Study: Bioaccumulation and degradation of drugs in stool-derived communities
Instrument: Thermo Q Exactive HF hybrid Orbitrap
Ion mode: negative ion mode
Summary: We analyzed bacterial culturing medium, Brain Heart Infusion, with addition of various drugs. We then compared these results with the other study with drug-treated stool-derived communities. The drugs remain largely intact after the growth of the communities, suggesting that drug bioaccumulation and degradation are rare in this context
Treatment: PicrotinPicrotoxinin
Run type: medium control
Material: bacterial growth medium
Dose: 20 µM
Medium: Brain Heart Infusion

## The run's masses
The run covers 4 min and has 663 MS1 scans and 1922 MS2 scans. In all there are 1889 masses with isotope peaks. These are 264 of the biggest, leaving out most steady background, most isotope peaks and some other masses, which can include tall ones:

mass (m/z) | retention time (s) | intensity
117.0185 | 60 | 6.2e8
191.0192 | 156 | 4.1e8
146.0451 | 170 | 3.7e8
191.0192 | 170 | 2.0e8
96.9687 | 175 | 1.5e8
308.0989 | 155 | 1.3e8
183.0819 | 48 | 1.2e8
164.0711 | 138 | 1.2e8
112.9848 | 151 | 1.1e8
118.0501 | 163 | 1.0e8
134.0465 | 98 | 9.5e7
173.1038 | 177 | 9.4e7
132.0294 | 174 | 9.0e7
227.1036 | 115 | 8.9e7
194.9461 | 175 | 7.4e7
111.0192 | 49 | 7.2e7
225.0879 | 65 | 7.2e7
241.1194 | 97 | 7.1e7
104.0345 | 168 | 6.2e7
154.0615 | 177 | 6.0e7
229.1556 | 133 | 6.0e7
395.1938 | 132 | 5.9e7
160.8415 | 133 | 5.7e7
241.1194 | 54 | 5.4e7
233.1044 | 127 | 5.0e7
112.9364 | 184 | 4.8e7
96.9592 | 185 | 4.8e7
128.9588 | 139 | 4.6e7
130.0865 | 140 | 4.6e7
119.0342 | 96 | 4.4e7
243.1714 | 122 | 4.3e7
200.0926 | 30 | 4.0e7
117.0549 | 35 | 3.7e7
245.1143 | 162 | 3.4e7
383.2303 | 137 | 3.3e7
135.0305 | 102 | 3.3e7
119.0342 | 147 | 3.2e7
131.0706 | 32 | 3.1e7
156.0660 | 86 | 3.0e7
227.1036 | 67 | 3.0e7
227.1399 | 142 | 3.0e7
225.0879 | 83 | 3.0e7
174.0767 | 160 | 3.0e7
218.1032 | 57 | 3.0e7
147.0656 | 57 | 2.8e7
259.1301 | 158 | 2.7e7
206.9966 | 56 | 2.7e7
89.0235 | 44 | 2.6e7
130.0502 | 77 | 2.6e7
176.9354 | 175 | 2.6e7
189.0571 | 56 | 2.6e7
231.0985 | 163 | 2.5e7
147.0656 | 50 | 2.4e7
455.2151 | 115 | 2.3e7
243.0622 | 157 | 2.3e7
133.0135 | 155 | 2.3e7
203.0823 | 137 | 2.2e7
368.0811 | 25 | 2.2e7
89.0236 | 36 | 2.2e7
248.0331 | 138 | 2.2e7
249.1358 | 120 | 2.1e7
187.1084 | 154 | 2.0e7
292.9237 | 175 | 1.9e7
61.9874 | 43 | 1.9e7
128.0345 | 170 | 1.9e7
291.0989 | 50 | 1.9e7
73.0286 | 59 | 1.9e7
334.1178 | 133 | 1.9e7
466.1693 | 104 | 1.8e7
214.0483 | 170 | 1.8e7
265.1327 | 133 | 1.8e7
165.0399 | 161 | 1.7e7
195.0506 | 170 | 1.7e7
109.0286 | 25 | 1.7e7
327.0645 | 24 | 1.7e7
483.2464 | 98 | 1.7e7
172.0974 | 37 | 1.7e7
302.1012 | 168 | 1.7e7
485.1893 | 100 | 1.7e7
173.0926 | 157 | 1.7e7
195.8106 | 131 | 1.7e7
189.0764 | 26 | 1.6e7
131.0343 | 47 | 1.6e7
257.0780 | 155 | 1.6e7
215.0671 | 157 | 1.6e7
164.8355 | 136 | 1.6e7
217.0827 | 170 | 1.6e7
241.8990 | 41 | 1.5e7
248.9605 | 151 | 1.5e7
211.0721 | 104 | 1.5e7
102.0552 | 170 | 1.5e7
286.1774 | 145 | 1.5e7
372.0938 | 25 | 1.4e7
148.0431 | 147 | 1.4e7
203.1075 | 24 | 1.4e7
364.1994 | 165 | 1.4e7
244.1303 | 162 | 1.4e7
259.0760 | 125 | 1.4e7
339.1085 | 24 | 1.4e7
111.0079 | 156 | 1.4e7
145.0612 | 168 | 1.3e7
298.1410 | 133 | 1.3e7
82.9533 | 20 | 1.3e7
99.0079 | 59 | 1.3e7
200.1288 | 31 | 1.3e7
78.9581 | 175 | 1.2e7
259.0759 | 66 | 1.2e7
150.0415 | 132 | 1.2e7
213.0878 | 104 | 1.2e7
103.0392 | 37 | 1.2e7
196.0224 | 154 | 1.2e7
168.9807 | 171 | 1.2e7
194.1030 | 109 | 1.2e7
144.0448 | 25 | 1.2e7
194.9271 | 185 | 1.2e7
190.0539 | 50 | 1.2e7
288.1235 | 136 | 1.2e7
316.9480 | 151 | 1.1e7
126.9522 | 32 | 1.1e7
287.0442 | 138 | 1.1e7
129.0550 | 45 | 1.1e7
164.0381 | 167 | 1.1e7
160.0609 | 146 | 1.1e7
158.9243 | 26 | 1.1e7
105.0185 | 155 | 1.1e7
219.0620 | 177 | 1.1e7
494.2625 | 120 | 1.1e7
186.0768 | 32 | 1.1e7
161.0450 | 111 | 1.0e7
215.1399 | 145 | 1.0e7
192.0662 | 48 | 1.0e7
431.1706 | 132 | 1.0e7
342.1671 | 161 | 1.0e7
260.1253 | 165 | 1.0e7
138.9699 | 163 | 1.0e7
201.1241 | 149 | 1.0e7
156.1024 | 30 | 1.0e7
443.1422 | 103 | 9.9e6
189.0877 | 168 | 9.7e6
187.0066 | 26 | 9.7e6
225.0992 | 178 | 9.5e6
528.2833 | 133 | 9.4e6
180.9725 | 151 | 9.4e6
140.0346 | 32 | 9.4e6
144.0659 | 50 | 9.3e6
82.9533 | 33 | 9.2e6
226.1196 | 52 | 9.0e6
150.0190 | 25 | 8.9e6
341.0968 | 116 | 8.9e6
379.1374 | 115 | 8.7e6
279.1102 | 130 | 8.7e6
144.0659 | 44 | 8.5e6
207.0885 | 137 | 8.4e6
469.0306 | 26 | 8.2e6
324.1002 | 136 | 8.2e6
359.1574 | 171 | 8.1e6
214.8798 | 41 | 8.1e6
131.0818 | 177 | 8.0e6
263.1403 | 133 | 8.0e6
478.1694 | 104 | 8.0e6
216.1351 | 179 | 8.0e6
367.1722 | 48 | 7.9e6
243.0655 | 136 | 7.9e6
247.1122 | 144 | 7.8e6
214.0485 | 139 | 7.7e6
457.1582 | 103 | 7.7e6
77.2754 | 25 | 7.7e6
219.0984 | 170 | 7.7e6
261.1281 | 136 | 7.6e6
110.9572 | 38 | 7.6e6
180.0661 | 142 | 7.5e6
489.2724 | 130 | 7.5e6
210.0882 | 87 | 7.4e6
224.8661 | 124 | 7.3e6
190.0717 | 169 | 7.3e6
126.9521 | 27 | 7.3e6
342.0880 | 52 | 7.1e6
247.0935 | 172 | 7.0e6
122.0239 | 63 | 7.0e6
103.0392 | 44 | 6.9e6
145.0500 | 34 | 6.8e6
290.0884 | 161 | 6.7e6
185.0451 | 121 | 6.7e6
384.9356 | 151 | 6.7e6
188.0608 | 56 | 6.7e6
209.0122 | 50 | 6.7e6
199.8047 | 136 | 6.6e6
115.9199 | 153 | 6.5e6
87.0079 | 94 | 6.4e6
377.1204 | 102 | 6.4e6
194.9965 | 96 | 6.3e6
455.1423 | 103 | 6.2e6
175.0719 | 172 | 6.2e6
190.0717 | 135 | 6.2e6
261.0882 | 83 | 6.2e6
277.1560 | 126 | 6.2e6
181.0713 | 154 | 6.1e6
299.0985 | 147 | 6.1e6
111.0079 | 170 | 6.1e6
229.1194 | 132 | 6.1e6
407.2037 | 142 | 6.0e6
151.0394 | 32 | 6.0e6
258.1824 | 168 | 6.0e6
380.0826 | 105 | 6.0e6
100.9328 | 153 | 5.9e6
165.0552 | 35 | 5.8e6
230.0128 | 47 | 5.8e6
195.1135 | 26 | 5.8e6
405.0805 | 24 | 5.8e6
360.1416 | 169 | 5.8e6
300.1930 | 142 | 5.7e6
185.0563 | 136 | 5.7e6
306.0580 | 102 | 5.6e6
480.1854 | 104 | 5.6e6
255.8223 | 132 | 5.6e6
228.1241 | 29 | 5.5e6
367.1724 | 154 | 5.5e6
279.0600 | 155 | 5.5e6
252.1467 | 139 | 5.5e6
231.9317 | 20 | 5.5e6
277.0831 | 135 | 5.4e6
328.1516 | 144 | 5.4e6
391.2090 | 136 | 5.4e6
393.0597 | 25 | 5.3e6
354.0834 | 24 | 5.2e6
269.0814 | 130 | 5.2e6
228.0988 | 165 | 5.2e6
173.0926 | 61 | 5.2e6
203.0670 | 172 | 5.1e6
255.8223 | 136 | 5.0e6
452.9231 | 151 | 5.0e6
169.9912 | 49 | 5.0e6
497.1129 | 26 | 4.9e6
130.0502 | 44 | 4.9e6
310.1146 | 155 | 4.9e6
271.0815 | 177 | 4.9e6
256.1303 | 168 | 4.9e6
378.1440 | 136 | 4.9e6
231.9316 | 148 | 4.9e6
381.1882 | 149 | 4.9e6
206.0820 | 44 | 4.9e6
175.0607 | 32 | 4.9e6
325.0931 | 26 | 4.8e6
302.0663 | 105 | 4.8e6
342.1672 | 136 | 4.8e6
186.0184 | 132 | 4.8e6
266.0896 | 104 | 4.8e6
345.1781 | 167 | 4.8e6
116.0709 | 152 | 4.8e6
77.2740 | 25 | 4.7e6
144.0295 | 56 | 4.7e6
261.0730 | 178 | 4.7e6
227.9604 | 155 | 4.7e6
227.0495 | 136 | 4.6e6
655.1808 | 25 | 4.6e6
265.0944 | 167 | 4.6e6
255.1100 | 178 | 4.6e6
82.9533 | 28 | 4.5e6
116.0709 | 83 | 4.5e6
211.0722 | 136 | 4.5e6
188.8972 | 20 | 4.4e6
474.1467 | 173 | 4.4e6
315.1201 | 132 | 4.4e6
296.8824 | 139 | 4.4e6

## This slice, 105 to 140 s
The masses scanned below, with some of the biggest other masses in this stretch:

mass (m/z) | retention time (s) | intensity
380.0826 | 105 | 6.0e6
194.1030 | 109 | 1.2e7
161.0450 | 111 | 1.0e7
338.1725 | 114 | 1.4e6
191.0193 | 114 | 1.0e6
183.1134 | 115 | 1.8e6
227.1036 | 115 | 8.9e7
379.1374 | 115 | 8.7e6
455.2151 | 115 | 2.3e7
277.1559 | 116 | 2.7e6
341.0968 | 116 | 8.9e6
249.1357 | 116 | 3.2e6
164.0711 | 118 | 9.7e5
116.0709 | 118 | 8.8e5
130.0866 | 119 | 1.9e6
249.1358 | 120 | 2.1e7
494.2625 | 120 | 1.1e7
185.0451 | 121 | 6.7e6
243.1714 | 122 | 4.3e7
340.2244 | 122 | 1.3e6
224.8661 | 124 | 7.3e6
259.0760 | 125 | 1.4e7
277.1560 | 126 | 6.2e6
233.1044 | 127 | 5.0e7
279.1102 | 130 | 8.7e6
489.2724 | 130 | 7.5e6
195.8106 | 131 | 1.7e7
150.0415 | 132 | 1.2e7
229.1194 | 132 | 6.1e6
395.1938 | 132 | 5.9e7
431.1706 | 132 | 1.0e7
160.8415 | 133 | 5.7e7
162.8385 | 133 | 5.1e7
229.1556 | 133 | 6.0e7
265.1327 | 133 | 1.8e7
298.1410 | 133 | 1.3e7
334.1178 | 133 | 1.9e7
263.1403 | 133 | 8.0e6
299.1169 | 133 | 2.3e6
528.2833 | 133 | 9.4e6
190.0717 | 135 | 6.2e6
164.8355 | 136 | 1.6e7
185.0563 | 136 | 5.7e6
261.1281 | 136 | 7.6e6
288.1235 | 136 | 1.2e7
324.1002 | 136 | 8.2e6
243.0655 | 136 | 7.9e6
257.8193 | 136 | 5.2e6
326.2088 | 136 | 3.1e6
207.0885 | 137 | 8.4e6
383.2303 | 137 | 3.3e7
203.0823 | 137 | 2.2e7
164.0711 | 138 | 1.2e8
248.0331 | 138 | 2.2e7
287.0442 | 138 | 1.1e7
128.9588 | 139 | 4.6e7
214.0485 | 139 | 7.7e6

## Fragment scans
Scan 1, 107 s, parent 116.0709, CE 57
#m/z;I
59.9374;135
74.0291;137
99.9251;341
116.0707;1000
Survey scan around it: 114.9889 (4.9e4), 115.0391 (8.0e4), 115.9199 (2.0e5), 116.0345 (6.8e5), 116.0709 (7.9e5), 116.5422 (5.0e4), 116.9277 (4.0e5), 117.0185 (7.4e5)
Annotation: Tentative composition C5H10NO2-. The spectrum may be mixed.

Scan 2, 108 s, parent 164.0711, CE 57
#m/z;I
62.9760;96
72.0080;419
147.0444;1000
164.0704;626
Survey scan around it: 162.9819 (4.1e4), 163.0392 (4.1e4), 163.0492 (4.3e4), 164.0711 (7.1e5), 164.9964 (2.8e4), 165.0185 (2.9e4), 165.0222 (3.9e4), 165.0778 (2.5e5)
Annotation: Mass differences fit NH3 to 147.0444. Assigned product ions: 147.0444 C9H7O2-, 72.0080 C2H2NO2-. C9H10NO2-; most likely C9H11NO2 as [M-H]-. No structure assigned.
Structure candidates for C9H11NO2 [M-H]-, most likely first: 0.30 Phenylalanine, NC(Cc1ccccc1)C(=O)O; 0.70 none of these

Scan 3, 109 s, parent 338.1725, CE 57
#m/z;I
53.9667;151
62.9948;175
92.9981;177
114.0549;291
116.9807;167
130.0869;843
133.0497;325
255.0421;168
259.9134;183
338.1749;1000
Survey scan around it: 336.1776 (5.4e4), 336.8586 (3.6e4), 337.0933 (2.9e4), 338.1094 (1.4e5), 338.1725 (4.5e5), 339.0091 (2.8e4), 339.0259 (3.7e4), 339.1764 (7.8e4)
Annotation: Tentative formulas, best first: C14H29NO6P-, score 0.61; C16H24N3O5-, score 0.36. Top candidate: [M-H]- of C14H30NO6P. Assuming C14H29NO6P-: assigned product ions: 130.0869 C6H12NO2-, 114.0549 C5H8NO2-.

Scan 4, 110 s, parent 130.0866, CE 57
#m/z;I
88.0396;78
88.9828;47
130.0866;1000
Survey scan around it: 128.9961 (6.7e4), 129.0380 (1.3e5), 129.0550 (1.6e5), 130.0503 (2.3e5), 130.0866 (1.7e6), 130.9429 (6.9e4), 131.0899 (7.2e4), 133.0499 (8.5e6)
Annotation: Mass differences fit C3H6 to 88.0396. Tentative composition C6H12NO2-. This scan alone may not settle the call.

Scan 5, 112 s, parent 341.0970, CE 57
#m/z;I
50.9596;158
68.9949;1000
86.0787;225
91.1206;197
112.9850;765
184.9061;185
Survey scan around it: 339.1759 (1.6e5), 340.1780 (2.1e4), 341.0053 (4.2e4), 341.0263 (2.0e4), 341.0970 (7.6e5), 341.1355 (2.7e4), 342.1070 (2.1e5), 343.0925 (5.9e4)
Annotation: [M+CF3COO]- of C10H16N2O4; a weak lead is Pyroglutamylvaline, CC(C)C(NC(=O)C1CCC(=O)N1)C(=O)O or something close to it. Likely class: Carboxylic acids and derivatives. This ion alone may not settle the call.

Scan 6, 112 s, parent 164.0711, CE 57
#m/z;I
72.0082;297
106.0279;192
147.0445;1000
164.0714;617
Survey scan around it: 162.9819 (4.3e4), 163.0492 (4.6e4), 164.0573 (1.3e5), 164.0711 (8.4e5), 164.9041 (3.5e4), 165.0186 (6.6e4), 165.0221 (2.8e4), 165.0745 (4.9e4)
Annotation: Peaks explained: 147.0445 C9H7O2-, 106.0279 C6H4NO-, 72.0082 C2H2NO2-. [M-H]- of C9H11NO2: Phenylalanine, NC(Cc1ccccc1)C(=O)O. Likely class: Carboxylic acids and derivatives.
Structure candidates for C9H11NO2 [M-H]-, most likely first: 0.94 Phenylalanine, NC(Cc1ccccc1)C(=O)O; 0.06 none of these

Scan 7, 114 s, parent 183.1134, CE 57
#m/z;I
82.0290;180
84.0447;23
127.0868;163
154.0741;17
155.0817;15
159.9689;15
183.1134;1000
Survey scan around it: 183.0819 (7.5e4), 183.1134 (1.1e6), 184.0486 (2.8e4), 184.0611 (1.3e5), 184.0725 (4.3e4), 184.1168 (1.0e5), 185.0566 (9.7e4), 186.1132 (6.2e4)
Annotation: Assigned product ions: 155.0817 C7H11N2O2-, 127.0868 C6H11N2O-, 84.0447 C4H6NO-, 82.0290 C4H4NO-. Ion formula C9H15N2O2-; adduct and structure open. Likely class: Carboxylic acids and derivatives. May be an in-source fragment.

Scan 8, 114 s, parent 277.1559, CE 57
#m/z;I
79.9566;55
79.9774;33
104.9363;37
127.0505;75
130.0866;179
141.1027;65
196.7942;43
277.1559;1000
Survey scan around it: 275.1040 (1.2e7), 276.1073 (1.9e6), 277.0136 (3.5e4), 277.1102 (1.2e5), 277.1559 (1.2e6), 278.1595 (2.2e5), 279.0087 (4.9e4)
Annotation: Peaks explained: 141.1027 C7H13N2O-, 130.0866 C6H12NO2-, 127.0505 C5H7N2O2-. [M-H]- of C15H22N2O3; a weak lead is H-Phe-Leu-OH, CC(C)CC(NC(=O)C(N)Cc1ccccc1)C(=O)O or something close to it. Likely class: Carboxylic acids and derivatives.
Structure candidates for C15H22N2O3 [M-H]-, most likely first: 0.14 H-Phe-Leu-OH, CC(C)CC(NC(=O)C(N)Cc1ccccc1)C(=O)O; 0.13 Phenylalanylisoleucine, CCC(C)C(NC(=O)C(N)Cc1ccccc1)C(=O)O; 0.73 none of these

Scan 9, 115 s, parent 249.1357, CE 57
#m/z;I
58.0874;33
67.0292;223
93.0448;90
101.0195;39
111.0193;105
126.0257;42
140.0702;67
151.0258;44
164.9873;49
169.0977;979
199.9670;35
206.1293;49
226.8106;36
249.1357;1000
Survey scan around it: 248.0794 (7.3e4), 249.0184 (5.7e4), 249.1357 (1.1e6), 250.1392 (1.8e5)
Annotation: [M-H]- of C12H18N4O2; a weak lead is Cyclo(histidyl-leucyl), CC(C)CC1NC(=O)C(Cc2cnc[nH]2)NC1=O or something close to it. Likely class: Carboxylic acids and derivatives.

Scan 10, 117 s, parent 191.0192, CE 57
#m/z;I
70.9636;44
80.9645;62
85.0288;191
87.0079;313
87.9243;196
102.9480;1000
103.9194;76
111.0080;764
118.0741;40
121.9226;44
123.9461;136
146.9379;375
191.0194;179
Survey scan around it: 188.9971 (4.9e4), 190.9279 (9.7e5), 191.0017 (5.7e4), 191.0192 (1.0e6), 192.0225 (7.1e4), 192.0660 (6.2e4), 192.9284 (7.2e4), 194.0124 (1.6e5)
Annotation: Peaks explained: 111.0080 C5H3O3-, 87.0079 C3H3O3-, 85.0288 C4H5O2-. Ion formula C6H7O7-; adduct and structure open. Some main peaks are unassigned, so the spectrum may be mixed. The spectrum may be mixed.

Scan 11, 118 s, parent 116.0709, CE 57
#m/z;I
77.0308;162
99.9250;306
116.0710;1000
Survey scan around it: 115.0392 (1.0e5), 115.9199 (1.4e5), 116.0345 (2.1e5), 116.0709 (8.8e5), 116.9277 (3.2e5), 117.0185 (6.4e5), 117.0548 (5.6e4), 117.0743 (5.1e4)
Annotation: Ion formula C5H10NO2-; adduct and structure open. This scan alone may not settle the call.

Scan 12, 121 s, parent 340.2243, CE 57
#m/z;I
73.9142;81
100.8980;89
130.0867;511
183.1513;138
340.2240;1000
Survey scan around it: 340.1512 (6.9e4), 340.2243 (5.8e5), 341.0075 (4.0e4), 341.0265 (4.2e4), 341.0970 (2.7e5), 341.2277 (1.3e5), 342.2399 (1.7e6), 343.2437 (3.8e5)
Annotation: Tentative composition C17H30N3O4-.

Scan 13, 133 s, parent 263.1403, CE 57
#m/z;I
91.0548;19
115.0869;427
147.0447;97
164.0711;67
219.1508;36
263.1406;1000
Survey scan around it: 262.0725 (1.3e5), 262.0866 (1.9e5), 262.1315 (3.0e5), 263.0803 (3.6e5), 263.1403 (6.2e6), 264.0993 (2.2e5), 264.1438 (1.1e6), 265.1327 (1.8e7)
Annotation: The precursor loses CO2 (carbon dioxide) to 219.1508. [M-H]-, C14H20N2O3, CC(C)C(N)C(=O)NC(Cc1ccccc1)C(=O)O, Valylphenylalanine [level 2] Stereochemistry is not determined. Belongs to Carboxylic acids and derivatives.

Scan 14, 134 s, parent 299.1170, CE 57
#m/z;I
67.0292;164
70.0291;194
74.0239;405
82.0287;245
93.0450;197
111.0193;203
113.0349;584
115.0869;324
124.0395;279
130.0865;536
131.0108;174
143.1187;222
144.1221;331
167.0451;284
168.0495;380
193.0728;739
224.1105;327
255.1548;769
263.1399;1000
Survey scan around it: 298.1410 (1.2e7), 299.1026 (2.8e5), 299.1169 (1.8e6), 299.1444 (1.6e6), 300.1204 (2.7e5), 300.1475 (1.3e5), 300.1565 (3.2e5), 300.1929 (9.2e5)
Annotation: Elutes with scan 13, and together they fit one molecule, C14H20N2O3, as [M-H]- there and [M+Cl]- here. Valylphenylalanine, CC(C)C(N)C(=O)NC(Cc1ccccc1)C(=O)O or a close isomer (C14H20N2O3, [M+Cl]-). Likely class: Carboxylic acids and derivatives. This ion alone may not settle the call.

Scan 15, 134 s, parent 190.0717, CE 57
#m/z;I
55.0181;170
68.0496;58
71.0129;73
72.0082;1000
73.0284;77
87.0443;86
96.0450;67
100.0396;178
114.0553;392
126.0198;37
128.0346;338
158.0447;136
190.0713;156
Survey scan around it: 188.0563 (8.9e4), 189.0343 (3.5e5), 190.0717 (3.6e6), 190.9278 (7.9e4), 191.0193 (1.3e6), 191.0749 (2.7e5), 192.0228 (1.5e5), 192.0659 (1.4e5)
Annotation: Fragment formulas: 128.0346 C5H6NO3-, 114.0553 C5H8NO2-, 72.0082 C2H2NO2-. C7H12NO5-; most likely C7H13NO5 as [M-H]-. No structure assigned. Likely class: Carboxylic acids and derivatives.
Structure candidates for C7H13NO5 [M-H]-, most likely first: 0.07 COC(=O)C(C)NC(CO)C(=O)O (in silico); 0.03 COC(=O)C(CO)NC(C)C(=O)O (in silico); 0.90 none of these

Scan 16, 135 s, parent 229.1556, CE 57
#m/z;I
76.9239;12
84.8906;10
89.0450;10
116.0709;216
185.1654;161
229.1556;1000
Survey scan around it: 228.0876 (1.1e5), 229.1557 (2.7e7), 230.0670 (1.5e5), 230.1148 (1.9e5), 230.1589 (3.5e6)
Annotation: C11H21N2O3-; most likely C11H22N2O3 as [M-H]-. No structure assigned. Likely class: Carboxylic acids and derivatives.
Structure candidates for C11H22N2O3 [M-H]-, most likely first: 0.28 Leucylvaline, CC(C)CC(N)C(=O)NC(C(=O)O)C(C)C; 0.07 H-Ile-Val-OH, CCC(C)C(N)C(=O)NC(C(=O)O)C(C)C; 0.04 2-(2-aminohexanoylamino)-3-methylbutanoic acid, CCCCC(N)C(=O)NC(C(=O)O)C(C)C; 0.61 none of these

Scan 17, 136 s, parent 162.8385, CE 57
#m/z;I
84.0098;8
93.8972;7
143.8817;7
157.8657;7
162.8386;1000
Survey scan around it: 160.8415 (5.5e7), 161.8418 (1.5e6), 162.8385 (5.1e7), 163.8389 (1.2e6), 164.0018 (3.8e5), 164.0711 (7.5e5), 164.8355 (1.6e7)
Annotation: Likely inorganic or metal-containing ion.

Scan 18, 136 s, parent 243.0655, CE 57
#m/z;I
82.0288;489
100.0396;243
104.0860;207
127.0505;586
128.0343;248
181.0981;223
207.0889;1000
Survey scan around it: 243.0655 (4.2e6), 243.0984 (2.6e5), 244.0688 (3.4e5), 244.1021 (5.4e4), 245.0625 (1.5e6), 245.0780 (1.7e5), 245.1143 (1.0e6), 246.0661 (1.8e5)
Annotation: C9H12ClN4O2-; most likely C9H12N4O2 as [M+Cl]-. No structure assigned. Likely class: Carboxylic acids and derivatives. This ion alone may not settle the call.

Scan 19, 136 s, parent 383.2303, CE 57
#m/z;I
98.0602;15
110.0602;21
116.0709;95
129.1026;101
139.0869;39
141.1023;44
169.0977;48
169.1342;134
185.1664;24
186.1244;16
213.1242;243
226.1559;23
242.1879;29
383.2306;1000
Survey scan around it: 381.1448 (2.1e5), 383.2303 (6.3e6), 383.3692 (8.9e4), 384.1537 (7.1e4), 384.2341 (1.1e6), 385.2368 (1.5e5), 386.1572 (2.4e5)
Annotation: Fragments: 213.1242 C10H17N2O3-, 169.1342 C9H17N2O-, 129.1026 C6H13N2O-. C18H31N4O5-; most likely C18H32N4O5 as [M-H]-. No structure assigned. Likely class: Polypeptides.
Structure candidates for C18H32N4O5 [M-H]-, most likely first: 0.10 CC(C)CC(N)C(=O)NCC(=O)N1CCCC1C(=O)NC(C(=O)O)C(C)C (in silico); 0.05 CCC(C)C(N)C(=O)NCC(=O)N1CCCC1C(=O)NC(C(=O)O)C(C)C (in silico); 0.85 none of these

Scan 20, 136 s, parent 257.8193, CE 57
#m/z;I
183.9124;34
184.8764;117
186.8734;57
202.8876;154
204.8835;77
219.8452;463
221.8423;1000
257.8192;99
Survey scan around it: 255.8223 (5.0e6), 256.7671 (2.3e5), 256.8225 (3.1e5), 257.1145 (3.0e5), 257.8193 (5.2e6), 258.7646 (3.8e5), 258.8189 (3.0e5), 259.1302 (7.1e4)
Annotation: Likely inorganic or metal-containing ion.

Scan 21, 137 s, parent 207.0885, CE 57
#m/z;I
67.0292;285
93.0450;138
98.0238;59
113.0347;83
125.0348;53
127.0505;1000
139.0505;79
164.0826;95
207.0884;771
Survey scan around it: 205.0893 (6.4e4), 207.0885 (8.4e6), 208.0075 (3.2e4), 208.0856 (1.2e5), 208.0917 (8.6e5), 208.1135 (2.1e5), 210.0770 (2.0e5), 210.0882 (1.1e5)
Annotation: Comes out with scan 18, and together they fit one molecule, C9H12N4O2, as [M+Cl]- there and [M-H]- here. That would make the ion C9H11N4O2-.
Structure candidates for C9H12N4O2 [M-H]-, most likely first: 0.15 3-(1H-imidazol-5-ylmethyl)-6-methylpiperazine-2,5-dione, CC1NC(=O)C(Cc2cnc[nH]2)NC1=O (in silico); 0.85 none of these

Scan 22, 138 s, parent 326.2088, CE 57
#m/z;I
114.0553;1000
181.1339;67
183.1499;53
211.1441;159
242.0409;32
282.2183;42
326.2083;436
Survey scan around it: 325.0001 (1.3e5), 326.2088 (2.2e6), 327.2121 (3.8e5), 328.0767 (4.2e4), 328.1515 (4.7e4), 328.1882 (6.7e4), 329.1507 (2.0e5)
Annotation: Fragments: 282.2183 C15H28N3O2-, 211.1441 C11H19N2O2-, 183.1499 C10H19N2O-, 181.1339 C10H17N2O-, 114.0553 C5H8NO2-. C16H28N3O4-; most likely C16H29N3O4 as [M-H]-. No structure assigned. Likely class: Carboxylic acids and derivatives.

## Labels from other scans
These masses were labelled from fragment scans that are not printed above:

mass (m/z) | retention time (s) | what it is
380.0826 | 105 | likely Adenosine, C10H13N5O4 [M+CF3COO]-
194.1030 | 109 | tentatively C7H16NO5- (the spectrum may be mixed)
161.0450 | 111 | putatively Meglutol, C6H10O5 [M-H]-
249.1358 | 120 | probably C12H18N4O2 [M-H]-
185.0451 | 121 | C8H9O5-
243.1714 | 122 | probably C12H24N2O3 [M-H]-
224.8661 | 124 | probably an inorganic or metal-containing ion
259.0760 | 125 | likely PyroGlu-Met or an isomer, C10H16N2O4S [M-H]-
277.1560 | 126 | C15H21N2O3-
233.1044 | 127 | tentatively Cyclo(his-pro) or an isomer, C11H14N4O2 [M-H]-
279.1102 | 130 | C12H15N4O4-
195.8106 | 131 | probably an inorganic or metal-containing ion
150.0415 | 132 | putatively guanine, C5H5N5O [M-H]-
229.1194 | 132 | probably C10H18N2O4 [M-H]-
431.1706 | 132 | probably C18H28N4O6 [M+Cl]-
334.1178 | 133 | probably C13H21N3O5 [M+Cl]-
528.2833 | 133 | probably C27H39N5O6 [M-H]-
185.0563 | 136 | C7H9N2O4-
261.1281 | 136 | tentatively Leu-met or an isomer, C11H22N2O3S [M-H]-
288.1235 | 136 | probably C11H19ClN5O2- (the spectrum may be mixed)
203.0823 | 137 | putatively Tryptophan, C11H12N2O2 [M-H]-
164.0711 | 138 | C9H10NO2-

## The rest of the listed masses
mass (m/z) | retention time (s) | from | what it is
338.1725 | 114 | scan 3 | unlabelled
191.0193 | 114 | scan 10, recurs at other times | probably C6H7O7- (the spectrum may be mixed) (perhaps background, or a peak's tail)
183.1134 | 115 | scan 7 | C9H15N2O2-
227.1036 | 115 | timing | probably [M-H]- of the molecule that gives 341.0968 (tentatively Pyroglutamylvaline or an isomer)
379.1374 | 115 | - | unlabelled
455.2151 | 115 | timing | probably [2M-H]- of the molecule that gives 341.0968 (tentatively Pyroglutamylvaline or an isomer)
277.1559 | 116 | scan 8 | tentatively H-Phe-Leu-OH or an isomer, C15H22N2O3 [M-H]-
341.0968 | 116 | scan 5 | tentatively Pyroglutamylvaline or an isomer, C10H16N2O4 [M+CF3COO]-
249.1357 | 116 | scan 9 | tentatively Cyclo(histidyl-leucyl) or an isomer, C12H18N4O2 [M-H]-
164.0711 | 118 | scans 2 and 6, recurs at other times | Phenylalanine, C9H11NO2 [M-H]- (perhaps background, or a peak's tail)
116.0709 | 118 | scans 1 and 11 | tentatively C5H10NO2- (the spectrum may be mixed)
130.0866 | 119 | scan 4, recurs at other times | tentatively C6H12NO2- (perhaps background, or a peak's tail)
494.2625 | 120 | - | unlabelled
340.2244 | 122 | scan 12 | tentatively C17H30N3O4-
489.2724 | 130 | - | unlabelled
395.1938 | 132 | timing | probably [M-H]- of the molecule that gives 431.1706 (C18H28N4O6)
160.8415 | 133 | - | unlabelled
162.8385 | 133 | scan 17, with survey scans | probably an isotope peak of 160.8415
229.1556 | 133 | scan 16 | probably C11H22N2O3 [M-H]-
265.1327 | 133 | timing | probably [M+Cl]- of the molecule that gives 229.1556 (C11H22N2O3)
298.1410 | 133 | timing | probably [M-H]- of the molecule that gives 334.1178 (C13H21N3O5)
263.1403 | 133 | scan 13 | putatively Valylphenylalanine, C14H20N2O3 [M-H]-
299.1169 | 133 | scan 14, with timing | probably [M+Cl]- of the molecule that gives 263.1403 (putatively Valylphenylalanine)
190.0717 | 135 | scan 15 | probably C7H13NO5 [M-H]-
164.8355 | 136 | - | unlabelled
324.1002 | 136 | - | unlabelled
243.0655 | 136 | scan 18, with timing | probably [M+Cl]- of the molecule that gives 207.0885 (C9H12N4O2)
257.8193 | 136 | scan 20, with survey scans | probably an isotope peak of 255.8223
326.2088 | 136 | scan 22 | probably C16H29N3O4 [M-H]-
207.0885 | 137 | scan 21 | probably C9H12N4O2 [M-H]-
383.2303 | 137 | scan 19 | probably C18H32N4O5 [M-H]-
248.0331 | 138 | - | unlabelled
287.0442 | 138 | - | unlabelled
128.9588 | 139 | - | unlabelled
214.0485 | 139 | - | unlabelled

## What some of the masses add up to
- At 116 s, 3 masses probably come from one molecule, tentatively Pyroglutamylvaline or an isomer (C10H16N2O4): 341.0968 [M+CF3COO]-, 227.1036 [M-H]- and 455.2151 [2M-H]-.
- At 132 s, 2 masses probably come from one molecule, C18H28N4O6: 431.1706 [M+Cl]- and 395.1938 [M-H]-.
- At 133 s, 2 masses probably come from one molecule, C11H22N2O3: 229.1556 [M-H]- and 265.1327 [M+Cl]-.
- At 133 s, 2 masses probably come from one molecule, C13H21N3O5: 334.1178 [M+Cl]- and 298.1410 [M-H]-.
- At 133 s, 2 masses probably come from one molecule, putatively Valylphenylalanine (C14H20N2O3): 263.1403 [M-H]- and 299.1169 [M+Cl]-.
- At 137 s, 2 masses probably come from one molecule, C9H12N4O2: 207.0885 [M-H]- and 243.0655 [M+Cl]-.